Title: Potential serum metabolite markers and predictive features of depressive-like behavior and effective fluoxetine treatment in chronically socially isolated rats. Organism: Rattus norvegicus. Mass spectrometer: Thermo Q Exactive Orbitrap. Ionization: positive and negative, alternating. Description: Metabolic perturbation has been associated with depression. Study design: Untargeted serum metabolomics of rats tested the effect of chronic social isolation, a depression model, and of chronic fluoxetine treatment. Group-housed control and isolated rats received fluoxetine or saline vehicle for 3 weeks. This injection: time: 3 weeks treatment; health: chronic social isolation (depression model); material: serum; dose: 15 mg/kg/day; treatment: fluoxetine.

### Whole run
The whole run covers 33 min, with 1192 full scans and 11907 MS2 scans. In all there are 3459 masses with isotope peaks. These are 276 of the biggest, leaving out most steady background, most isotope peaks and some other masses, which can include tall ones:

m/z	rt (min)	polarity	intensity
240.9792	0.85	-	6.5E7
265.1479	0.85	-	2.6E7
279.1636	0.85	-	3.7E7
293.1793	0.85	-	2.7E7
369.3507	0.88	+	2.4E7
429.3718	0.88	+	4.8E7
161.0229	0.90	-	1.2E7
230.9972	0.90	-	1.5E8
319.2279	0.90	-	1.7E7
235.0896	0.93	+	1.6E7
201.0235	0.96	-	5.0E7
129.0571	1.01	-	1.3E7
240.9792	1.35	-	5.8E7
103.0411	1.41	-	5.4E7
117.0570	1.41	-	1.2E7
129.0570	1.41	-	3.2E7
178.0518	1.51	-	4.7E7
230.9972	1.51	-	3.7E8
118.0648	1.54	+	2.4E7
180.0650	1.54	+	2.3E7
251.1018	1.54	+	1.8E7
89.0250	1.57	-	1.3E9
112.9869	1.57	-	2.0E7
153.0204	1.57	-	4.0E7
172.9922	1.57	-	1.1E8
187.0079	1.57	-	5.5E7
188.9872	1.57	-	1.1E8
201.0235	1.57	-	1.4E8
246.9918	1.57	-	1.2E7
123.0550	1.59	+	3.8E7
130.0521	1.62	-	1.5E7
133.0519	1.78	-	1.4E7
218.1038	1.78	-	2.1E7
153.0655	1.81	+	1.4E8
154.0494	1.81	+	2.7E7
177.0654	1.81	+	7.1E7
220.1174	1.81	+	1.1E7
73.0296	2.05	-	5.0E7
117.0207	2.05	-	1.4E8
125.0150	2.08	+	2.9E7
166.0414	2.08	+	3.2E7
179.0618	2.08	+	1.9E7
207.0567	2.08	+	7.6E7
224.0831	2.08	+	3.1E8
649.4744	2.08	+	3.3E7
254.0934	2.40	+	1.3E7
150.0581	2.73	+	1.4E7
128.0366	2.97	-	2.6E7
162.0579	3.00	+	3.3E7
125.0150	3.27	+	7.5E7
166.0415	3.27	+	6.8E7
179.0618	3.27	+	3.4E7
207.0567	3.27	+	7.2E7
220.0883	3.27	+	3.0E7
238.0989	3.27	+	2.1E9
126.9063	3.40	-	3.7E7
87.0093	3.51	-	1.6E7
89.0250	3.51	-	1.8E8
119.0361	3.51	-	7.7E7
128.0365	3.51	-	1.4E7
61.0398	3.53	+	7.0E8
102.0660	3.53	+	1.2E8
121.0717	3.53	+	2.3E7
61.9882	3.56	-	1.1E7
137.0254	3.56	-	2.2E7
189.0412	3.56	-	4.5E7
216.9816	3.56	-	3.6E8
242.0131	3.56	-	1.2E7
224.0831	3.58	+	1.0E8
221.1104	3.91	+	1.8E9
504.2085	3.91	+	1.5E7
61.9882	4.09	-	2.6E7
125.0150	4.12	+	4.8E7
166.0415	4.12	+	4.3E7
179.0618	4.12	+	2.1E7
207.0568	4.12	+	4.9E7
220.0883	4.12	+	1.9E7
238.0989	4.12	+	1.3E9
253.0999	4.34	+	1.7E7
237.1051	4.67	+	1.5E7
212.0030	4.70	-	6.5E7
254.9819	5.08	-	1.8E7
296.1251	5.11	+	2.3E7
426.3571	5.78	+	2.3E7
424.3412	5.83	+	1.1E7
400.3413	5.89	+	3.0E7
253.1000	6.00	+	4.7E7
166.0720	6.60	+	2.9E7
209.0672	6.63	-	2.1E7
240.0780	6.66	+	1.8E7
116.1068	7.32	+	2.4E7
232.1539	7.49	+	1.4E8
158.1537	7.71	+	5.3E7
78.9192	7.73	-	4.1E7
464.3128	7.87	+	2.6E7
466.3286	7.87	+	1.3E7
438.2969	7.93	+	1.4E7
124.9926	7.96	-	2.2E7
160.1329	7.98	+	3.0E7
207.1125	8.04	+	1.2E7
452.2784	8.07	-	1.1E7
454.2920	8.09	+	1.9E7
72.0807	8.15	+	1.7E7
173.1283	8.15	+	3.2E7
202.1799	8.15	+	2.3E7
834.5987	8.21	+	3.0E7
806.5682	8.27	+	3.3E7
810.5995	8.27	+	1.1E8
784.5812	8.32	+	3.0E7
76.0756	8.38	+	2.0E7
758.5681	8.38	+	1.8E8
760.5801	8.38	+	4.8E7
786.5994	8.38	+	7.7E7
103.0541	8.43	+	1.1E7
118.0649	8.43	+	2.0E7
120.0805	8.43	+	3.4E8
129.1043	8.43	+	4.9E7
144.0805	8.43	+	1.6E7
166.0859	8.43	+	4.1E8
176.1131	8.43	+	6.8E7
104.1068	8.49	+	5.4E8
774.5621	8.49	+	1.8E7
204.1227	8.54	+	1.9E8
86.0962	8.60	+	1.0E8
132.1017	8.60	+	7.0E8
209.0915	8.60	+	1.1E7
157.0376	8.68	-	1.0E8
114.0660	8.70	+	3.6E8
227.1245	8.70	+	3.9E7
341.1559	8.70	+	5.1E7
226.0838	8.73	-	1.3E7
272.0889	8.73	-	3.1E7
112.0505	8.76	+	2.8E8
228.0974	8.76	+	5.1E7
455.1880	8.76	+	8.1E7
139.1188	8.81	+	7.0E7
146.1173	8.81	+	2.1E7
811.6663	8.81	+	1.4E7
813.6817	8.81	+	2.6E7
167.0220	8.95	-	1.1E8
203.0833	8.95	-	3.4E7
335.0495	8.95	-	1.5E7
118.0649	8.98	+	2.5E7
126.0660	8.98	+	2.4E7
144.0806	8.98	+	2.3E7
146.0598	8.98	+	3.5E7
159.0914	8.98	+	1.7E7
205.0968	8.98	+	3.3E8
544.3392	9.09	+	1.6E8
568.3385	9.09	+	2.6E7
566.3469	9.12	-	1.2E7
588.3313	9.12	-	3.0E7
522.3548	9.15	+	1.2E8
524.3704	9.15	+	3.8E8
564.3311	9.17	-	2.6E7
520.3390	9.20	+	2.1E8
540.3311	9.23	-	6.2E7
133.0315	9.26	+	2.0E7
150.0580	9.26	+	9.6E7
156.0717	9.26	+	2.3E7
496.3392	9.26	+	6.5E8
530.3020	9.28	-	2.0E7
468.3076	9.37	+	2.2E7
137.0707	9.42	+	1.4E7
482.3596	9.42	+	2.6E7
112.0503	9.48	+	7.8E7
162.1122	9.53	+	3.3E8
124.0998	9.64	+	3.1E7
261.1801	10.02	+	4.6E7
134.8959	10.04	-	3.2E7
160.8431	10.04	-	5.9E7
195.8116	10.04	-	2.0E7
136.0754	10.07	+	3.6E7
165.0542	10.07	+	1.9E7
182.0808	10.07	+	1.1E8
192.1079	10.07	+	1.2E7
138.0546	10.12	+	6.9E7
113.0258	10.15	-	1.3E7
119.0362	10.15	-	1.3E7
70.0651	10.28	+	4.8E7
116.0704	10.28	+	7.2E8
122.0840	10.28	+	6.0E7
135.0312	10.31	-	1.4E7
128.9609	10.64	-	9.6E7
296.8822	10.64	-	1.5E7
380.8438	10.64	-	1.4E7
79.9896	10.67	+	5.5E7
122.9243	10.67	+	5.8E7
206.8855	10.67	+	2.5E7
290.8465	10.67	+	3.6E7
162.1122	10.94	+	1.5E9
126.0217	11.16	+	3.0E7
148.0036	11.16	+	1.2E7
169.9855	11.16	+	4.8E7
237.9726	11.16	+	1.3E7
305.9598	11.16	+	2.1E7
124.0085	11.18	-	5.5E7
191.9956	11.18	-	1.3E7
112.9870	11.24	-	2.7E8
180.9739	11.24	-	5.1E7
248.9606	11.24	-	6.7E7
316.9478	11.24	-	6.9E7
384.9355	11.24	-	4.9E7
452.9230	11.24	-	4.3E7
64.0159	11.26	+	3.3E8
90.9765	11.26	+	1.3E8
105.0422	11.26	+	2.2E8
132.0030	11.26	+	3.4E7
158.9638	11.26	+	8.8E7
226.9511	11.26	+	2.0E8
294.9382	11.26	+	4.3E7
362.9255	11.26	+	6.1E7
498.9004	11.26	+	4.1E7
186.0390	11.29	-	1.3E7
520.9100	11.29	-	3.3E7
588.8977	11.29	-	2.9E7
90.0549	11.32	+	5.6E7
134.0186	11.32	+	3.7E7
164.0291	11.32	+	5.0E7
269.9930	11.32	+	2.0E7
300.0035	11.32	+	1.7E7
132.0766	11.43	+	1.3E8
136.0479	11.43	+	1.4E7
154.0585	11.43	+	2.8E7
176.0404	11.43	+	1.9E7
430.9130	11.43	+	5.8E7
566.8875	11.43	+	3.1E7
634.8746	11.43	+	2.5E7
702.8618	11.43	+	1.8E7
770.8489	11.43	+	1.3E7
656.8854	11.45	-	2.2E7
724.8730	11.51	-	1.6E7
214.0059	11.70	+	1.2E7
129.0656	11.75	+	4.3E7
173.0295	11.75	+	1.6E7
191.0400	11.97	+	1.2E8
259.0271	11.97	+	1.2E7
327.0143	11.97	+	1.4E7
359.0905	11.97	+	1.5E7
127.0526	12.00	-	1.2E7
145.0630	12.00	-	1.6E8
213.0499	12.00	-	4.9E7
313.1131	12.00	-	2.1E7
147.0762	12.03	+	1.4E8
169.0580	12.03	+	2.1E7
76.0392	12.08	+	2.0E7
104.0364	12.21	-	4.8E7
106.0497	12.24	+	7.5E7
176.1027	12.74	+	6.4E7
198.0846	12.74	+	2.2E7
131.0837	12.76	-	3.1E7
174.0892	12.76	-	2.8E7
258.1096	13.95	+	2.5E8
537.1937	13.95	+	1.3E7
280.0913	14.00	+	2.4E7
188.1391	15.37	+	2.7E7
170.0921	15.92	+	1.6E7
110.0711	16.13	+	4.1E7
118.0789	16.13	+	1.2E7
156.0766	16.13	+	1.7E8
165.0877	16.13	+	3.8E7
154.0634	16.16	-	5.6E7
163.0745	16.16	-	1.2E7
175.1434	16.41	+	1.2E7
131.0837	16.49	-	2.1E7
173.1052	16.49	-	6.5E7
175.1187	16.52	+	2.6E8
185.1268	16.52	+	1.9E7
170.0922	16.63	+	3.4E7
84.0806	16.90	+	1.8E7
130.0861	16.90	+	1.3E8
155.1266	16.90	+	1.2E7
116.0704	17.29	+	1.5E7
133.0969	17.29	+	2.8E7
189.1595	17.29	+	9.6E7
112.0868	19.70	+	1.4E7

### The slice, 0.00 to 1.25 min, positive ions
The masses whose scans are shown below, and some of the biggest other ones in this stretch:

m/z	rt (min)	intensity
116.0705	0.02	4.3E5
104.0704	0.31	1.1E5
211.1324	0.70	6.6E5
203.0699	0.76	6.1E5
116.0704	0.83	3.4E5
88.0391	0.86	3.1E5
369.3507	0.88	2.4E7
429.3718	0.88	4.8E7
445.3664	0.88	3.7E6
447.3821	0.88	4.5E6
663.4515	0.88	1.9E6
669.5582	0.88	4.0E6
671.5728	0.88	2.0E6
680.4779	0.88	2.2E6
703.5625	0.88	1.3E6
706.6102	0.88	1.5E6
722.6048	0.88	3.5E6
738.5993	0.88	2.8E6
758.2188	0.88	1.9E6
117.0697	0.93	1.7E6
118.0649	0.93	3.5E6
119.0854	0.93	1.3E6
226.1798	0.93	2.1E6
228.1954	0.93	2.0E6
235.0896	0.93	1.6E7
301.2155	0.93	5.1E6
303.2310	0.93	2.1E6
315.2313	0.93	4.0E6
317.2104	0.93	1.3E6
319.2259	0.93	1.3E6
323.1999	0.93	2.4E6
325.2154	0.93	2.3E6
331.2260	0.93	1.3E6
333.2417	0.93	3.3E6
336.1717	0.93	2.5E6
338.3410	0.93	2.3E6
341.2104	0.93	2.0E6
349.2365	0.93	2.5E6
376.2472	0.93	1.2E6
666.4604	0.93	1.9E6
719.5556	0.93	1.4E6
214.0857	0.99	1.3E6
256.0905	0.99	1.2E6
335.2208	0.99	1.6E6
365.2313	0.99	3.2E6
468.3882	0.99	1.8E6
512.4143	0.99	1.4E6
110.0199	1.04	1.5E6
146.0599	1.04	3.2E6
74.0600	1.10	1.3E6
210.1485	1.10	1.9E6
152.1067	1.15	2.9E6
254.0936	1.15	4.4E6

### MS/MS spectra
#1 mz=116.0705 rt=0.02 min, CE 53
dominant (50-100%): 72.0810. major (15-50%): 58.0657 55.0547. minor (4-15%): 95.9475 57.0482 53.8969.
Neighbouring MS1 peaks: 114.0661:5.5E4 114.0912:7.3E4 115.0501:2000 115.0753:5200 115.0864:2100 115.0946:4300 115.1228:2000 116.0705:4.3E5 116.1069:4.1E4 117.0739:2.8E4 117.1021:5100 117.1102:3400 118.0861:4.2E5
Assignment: Ion formula C5H10NO2+; adduct and structure open.

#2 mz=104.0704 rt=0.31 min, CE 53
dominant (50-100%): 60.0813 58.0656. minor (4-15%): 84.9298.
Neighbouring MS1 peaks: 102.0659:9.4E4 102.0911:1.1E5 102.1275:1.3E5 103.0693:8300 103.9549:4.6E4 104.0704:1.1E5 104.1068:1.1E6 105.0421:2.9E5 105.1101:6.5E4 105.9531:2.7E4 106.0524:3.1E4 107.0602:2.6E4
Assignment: C4H10NO2+; most likely C4H9NO2 as [M+H]+. No structure assigned.
Possible structures for C4H9NO2 [M+H]+ (probability):
  N-Ethylglycine, CCNCC(=O)O, p=26%
  Dimethylglycine, CN(C)CC(=O)O, p=8%
  Methyl L-alaninate, COC(=O)C(C)N, p=4%
  not listed, p=62%

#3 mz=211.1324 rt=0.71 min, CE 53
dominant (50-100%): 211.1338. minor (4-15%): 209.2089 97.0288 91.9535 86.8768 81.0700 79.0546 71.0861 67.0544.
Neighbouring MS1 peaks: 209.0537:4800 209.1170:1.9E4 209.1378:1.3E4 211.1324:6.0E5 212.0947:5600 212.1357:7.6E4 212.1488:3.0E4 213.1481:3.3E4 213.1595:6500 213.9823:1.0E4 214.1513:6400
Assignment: Ion formula C12H19O3+; adduct and structure open.

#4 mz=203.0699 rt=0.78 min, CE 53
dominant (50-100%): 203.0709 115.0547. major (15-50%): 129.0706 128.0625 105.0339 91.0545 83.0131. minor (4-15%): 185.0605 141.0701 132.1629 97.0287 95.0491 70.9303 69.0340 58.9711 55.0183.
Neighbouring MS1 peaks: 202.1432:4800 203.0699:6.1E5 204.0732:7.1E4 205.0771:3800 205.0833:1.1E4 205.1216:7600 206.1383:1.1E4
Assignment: Ion formula C12H11O3+; adduct and structure open.

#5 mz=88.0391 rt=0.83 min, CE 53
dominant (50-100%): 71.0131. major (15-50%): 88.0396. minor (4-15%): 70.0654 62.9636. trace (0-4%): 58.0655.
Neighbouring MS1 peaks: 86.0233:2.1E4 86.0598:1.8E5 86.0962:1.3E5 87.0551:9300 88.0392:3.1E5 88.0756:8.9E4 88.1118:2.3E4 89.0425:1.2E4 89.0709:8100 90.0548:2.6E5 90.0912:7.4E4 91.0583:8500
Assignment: Ion formula C3H6NO2+; adduct and structure open.

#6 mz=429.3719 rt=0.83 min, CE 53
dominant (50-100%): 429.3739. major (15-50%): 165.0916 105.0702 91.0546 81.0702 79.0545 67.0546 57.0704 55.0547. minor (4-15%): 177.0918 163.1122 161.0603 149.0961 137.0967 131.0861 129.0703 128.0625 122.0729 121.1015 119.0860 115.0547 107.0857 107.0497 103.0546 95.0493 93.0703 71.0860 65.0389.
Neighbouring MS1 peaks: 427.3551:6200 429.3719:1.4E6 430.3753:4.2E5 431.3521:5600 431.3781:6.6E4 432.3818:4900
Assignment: Ion formula C29H49O2+; adduct and structure open.
Possible structures for C29H48O2 [M+H]+ (probability):
  Cc1c(C)c2c(c(C)c1O)C=CC(C)(CCCC(C)CCCC(C)CCCC(C)C)O2, p=36%
  CC(=CCC1=C(C)C(=O)C(C)=C(C)C1=O)CCCC(C)CCCC(C)CCCC(C)C, p=10%
  not listed, p=54%

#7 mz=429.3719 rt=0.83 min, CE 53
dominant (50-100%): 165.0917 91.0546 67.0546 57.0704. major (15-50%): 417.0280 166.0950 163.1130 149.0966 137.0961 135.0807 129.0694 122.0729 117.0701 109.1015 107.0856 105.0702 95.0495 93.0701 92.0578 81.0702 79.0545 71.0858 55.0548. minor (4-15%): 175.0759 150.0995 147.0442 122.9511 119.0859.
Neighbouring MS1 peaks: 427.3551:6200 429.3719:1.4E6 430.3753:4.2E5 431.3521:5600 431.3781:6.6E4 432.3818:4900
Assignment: Ion formula C29H49O2+; adduct and structure open.

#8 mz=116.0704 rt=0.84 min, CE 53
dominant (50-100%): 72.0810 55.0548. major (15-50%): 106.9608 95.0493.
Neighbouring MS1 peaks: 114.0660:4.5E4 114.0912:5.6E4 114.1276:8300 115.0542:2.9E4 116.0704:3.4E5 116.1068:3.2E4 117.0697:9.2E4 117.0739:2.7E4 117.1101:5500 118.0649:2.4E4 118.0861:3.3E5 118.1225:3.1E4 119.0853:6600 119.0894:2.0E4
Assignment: Ion formula C5H10NO2+; adduct and structure open.
Possible structures for C5H9NO2 [M+H]+ (probability):
  4,4-dimethyl-1,3-oxazolidin-2-one, CC1(C)COC(=O)N1, p=12%
  cyclopropyl(methyl)carbamic acid, CN(C(=O)O)C1CC1, p=4%
  not listed, p=84%

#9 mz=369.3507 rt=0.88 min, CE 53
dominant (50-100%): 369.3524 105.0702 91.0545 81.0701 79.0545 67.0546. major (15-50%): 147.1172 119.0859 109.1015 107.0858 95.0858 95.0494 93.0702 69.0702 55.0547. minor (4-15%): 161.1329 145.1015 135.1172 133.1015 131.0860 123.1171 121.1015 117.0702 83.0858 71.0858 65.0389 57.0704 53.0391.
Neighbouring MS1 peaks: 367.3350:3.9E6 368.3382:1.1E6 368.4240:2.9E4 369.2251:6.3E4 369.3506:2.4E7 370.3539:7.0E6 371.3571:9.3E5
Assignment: Ion formula C27H45+; adduct and structure open.

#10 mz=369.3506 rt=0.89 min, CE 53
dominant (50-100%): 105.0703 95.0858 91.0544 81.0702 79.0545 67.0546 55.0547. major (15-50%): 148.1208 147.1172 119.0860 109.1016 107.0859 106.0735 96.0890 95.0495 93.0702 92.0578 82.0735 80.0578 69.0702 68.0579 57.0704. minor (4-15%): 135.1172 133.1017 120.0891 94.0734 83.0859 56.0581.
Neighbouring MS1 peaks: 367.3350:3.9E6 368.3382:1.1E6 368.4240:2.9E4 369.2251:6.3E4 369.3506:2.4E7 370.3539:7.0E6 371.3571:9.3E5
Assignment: Ion formula C27H45+; adduct and structure open.

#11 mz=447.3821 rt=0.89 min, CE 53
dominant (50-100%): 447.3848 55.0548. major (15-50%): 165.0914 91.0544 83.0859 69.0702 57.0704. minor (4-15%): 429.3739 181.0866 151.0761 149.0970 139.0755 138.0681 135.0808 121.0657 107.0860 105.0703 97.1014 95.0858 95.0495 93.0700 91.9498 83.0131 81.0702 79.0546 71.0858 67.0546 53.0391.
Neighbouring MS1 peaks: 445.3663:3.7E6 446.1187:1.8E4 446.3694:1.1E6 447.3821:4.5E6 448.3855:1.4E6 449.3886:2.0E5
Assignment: Ion formula C29H51O3+; adduct and structure open. Class: Prenol lipids.

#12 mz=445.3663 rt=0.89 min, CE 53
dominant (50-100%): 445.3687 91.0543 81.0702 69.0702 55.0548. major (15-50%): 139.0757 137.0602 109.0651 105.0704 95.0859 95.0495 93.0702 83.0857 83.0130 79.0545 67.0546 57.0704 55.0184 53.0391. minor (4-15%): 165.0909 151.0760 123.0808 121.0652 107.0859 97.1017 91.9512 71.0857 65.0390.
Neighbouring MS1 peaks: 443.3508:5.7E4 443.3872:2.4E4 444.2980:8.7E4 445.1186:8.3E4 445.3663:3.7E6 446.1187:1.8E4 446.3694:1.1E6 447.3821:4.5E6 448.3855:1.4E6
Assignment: Ion formula C29H49O3+; adduct and structure open.

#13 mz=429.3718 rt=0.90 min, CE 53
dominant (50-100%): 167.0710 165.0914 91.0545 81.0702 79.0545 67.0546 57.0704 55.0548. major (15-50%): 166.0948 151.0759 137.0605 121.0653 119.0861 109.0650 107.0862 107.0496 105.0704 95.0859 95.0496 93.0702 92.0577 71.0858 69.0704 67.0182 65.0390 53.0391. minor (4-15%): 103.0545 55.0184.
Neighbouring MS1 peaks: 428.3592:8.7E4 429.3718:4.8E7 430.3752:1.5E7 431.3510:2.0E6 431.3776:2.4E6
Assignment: Ion formula C29H49O2+; adduct and structure open.
Possible structures for C29H48O2 [M+H]+ (probability):
  Cc1c(C)c2c(c(C)c1O)C=CC(C)(CCCC(C)CCCC(C)CCCC(C)C)O2, p=36%
  CC(=CCC1=C(C)C(=O)C(C)=C(C)C1=O)CCCC(C)CCCC(C)CCCC(C)C, p=10%
  not listed, p=54%

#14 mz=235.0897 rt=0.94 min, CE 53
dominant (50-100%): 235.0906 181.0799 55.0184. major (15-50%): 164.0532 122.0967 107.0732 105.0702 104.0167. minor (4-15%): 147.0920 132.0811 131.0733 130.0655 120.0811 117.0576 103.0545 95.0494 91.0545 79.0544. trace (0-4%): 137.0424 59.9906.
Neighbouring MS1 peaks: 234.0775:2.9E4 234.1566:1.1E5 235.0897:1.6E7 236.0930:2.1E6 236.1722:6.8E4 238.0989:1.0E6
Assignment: C12H15N2OS+; most likely C12H14N2OS as [M+H]+. No structure assigned. Class: Benzene and substituted derivatives.
Possible structures for C12H14N2OS [M+H]+ (probability):
  2-(2,6-dimethylphenyl)imino-1,3-thiazinan-4-one, Cc1cccc(C)c1N=C1NC(=O)CCS1, p=49%
  2-(2,4-dimethylphenyl)imino-1,3-thiazinan-4-one, Cc1ccc(N=C2NC(=O)CCS2)c(C)c1, p=13%
  not listed, p=38%

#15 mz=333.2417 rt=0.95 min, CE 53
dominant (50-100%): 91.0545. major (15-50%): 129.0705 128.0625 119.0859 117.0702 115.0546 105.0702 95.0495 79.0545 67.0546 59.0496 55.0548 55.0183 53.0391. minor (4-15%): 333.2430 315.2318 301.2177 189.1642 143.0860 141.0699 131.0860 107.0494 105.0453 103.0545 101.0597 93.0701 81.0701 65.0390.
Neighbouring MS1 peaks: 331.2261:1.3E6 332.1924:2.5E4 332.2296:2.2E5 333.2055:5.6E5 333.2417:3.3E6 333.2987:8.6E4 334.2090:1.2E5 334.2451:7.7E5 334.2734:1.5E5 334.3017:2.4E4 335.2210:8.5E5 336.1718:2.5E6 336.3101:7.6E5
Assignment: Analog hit: Corticosterone | CC12CCC(=O)C=C1CCC1C2C(O)CC2(C)C(C(=O)CO)CCC12 | [M+H]+ | delta -13.9793 | +H2 -O. Formula C21H32O3, [M+H]+. Suggests a carbonyl reduced to CH2. The link is tentative.

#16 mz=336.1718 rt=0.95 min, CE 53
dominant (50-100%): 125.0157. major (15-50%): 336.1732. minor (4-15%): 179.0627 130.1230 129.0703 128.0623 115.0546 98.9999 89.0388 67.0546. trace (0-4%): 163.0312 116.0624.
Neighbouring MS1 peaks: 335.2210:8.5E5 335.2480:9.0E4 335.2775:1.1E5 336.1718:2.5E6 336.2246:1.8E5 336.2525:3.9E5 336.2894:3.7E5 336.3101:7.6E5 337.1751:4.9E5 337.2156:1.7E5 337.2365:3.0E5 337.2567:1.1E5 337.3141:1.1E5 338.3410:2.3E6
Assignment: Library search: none. Ranked ion formulas (unconfirmed): C19H27ClNO2+ 0.79; C18H27NO3P+ 0.11. Top candidate: [M+H]+ of C19H26ClNO2.

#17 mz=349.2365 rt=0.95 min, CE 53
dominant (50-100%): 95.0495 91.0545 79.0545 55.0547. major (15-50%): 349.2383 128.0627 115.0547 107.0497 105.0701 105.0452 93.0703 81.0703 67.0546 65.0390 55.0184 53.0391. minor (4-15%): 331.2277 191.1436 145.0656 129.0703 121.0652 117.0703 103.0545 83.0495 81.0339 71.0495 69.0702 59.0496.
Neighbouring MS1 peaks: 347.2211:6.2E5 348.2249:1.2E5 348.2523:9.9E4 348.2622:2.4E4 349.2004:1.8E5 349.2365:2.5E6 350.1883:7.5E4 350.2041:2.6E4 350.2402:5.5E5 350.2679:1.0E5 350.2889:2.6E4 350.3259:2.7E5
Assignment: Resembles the [M+H]+ spectrum of Oxandrolone (CC12COC(=O)CC1CCC1C2CCC2(C)C1CCC2(C)O, m/z 307.2268); the precursor differs by +C2H2O. Formula C21H32O4, [M+H]+. Treat the relationship as a lead only.

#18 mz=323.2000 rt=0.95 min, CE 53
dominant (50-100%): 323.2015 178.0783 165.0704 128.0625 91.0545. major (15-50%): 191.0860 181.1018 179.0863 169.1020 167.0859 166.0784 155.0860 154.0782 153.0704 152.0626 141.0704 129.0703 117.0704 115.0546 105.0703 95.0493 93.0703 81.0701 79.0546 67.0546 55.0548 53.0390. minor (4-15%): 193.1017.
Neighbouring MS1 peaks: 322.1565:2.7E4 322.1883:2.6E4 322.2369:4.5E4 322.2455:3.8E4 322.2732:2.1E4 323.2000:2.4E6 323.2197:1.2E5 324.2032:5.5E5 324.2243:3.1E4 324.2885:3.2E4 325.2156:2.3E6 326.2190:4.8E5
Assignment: Ion formula C22H27O2+; adduct and structure open.

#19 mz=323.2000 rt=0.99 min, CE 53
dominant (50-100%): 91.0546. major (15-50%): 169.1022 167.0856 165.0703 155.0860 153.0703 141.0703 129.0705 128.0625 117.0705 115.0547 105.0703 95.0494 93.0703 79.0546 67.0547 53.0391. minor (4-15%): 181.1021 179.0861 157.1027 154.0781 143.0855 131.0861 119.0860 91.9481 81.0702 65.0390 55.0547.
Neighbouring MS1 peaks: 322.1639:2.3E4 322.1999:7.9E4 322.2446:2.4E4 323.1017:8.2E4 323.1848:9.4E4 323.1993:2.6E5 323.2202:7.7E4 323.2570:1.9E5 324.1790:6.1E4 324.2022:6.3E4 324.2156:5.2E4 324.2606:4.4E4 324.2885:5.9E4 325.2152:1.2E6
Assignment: Ion formula C22H27O2+; adduct and structure open.

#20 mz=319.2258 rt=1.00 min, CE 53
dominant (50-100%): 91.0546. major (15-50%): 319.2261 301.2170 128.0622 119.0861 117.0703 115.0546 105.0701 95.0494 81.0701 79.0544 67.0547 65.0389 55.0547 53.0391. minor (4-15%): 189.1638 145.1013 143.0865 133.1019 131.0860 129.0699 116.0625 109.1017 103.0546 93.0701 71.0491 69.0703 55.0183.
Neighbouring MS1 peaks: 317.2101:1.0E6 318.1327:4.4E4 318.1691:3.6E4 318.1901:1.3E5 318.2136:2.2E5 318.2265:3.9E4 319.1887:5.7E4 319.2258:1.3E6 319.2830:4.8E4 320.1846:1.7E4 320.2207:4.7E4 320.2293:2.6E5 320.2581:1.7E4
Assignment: Ion formula C20H31O3+; adduct and structure open.

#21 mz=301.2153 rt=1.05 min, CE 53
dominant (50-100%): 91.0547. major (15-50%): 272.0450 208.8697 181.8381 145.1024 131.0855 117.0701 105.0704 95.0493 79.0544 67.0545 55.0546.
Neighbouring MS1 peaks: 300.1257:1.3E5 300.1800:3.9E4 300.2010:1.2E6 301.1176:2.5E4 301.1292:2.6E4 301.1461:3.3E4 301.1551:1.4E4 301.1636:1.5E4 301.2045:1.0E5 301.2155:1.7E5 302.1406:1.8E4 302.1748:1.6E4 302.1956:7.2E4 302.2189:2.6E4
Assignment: Ion formula C20H29O2+; adduct and structure open.

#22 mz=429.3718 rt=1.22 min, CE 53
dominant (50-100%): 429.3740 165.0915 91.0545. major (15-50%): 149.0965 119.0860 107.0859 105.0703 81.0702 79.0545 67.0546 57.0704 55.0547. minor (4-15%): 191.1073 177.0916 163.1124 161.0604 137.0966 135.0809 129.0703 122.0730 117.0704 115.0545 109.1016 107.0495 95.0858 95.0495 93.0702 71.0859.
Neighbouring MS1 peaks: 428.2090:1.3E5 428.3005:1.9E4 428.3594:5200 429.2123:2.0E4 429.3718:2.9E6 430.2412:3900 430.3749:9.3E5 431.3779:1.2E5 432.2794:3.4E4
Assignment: Ion formula C29H49O2+; adduct and structure open.
Possible structures for C29H48O2 [M+H]+ (probability):
  Cc1c(C)c2c(c(C)c1O)C=CC(C)(CCCC(C)CCCC(C)CCCC(C)C)O2, p=36%
  CC(=CCC1=C(C)C(=O)C(C)=C(C)C1=O)CCCC(C)CCCC(C)CCCC(C)C, p=10%
  not listed, p=54%

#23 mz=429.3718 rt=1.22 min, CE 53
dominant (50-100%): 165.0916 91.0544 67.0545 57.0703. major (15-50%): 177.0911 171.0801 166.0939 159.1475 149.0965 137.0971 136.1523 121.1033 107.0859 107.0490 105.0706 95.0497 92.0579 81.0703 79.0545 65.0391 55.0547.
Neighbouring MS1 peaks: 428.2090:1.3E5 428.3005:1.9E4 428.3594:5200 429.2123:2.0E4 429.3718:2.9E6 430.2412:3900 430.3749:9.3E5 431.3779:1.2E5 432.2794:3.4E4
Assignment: Ion formula C29H49O2+; adduct and structure open.
Possible structures for C29H48O2 [M+H]+ (probability):
  Cc1c(C)c2c(c(C)c1O)C=CC(C)(CCCC(C)CCCC(C)CCCC(C)C)O2, p=36%
  CC(=CCC1=C(C)C(=O)C(C)=C(C)C1=O)CCCC(C)CCCC(C)CCCC(C)C, p=10%
  not listed, p=54%

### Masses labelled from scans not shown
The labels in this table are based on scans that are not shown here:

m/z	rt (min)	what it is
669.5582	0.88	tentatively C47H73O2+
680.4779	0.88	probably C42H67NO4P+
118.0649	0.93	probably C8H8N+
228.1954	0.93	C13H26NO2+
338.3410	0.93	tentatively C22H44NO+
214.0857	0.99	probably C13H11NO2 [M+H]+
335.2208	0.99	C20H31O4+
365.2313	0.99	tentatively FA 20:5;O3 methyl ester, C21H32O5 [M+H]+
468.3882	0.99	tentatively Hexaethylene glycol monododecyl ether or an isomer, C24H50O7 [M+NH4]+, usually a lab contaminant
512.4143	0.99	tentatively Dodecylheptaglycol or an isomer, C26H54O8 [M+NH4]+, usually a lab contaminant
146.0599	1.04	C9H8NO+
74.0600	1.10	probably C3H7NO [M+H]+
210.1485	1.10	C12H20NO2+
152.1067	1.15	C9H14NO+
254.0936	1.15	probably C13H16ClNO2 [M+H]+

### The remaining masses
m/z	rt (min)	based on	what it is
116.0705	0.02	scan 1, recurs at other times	C5H10NO2+ (perhaps background, or a peak's tail)
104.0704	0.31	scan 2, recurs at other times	probably C4H9NO2 [M+H]+ (perhaps background, or a peak's tail)
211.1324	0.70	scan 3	C12H19O3+
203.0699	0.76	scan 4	C12H11O3+
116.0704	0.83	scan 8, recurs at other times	C5H10NO2+ (perhaps background, or a peak's tail)
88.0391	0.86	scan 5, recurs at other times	C3H6NO2+ (perhaps background, or a peak's tail)
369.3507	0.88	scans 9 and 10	C27H45+
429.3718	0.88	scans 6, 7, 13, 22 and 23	C29H49O2+
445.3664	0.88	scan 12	C29H49O3+
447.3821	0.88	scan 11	C29H51O3+
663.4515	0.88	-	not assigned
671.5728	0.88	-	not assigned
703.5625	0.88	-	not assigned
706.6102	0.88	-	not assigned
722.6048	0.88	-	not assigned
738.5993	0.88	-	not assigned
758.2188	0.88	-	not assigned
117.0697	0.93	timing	probably an in-source fragment of the molecule that gives 333.2417 (C21H32O3)
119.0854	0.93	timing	probably an in-source fragment of the molecule that gives 333.2417 (C21H32O3)
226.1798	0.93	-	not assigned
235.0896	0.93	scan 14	probably C12H14N2OS [M+H]+
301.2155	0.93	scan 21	C20H29O2+
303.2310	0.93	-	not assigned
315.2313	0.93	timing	probably [M+H-H2O]+ of the molecule that gives 333.2417 (C21H32O3)
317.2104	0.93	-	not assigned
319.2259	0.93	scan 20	C20H31O3+
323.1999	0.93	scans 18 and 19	C22H27O2+
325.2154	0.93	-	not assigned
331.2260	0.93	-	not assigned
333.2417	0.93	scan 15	probably C21H32O3 [M+H]+
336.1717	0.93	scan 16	not assigned
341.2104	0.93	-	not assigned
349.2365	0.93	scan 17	probably C21H32O4 [M+H]+
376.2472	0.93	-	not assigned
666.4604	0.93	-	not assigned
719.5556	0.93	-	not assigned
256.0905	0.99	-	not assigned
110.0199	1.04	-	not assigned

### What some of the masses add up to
- At 0.93 min, 4 masses probably come from one molecule, C21H32O3: 333.2417 [M+H]+, 315.2313 [M+H-H2O]+, 117.0697 fragment and 119.0854 fragment.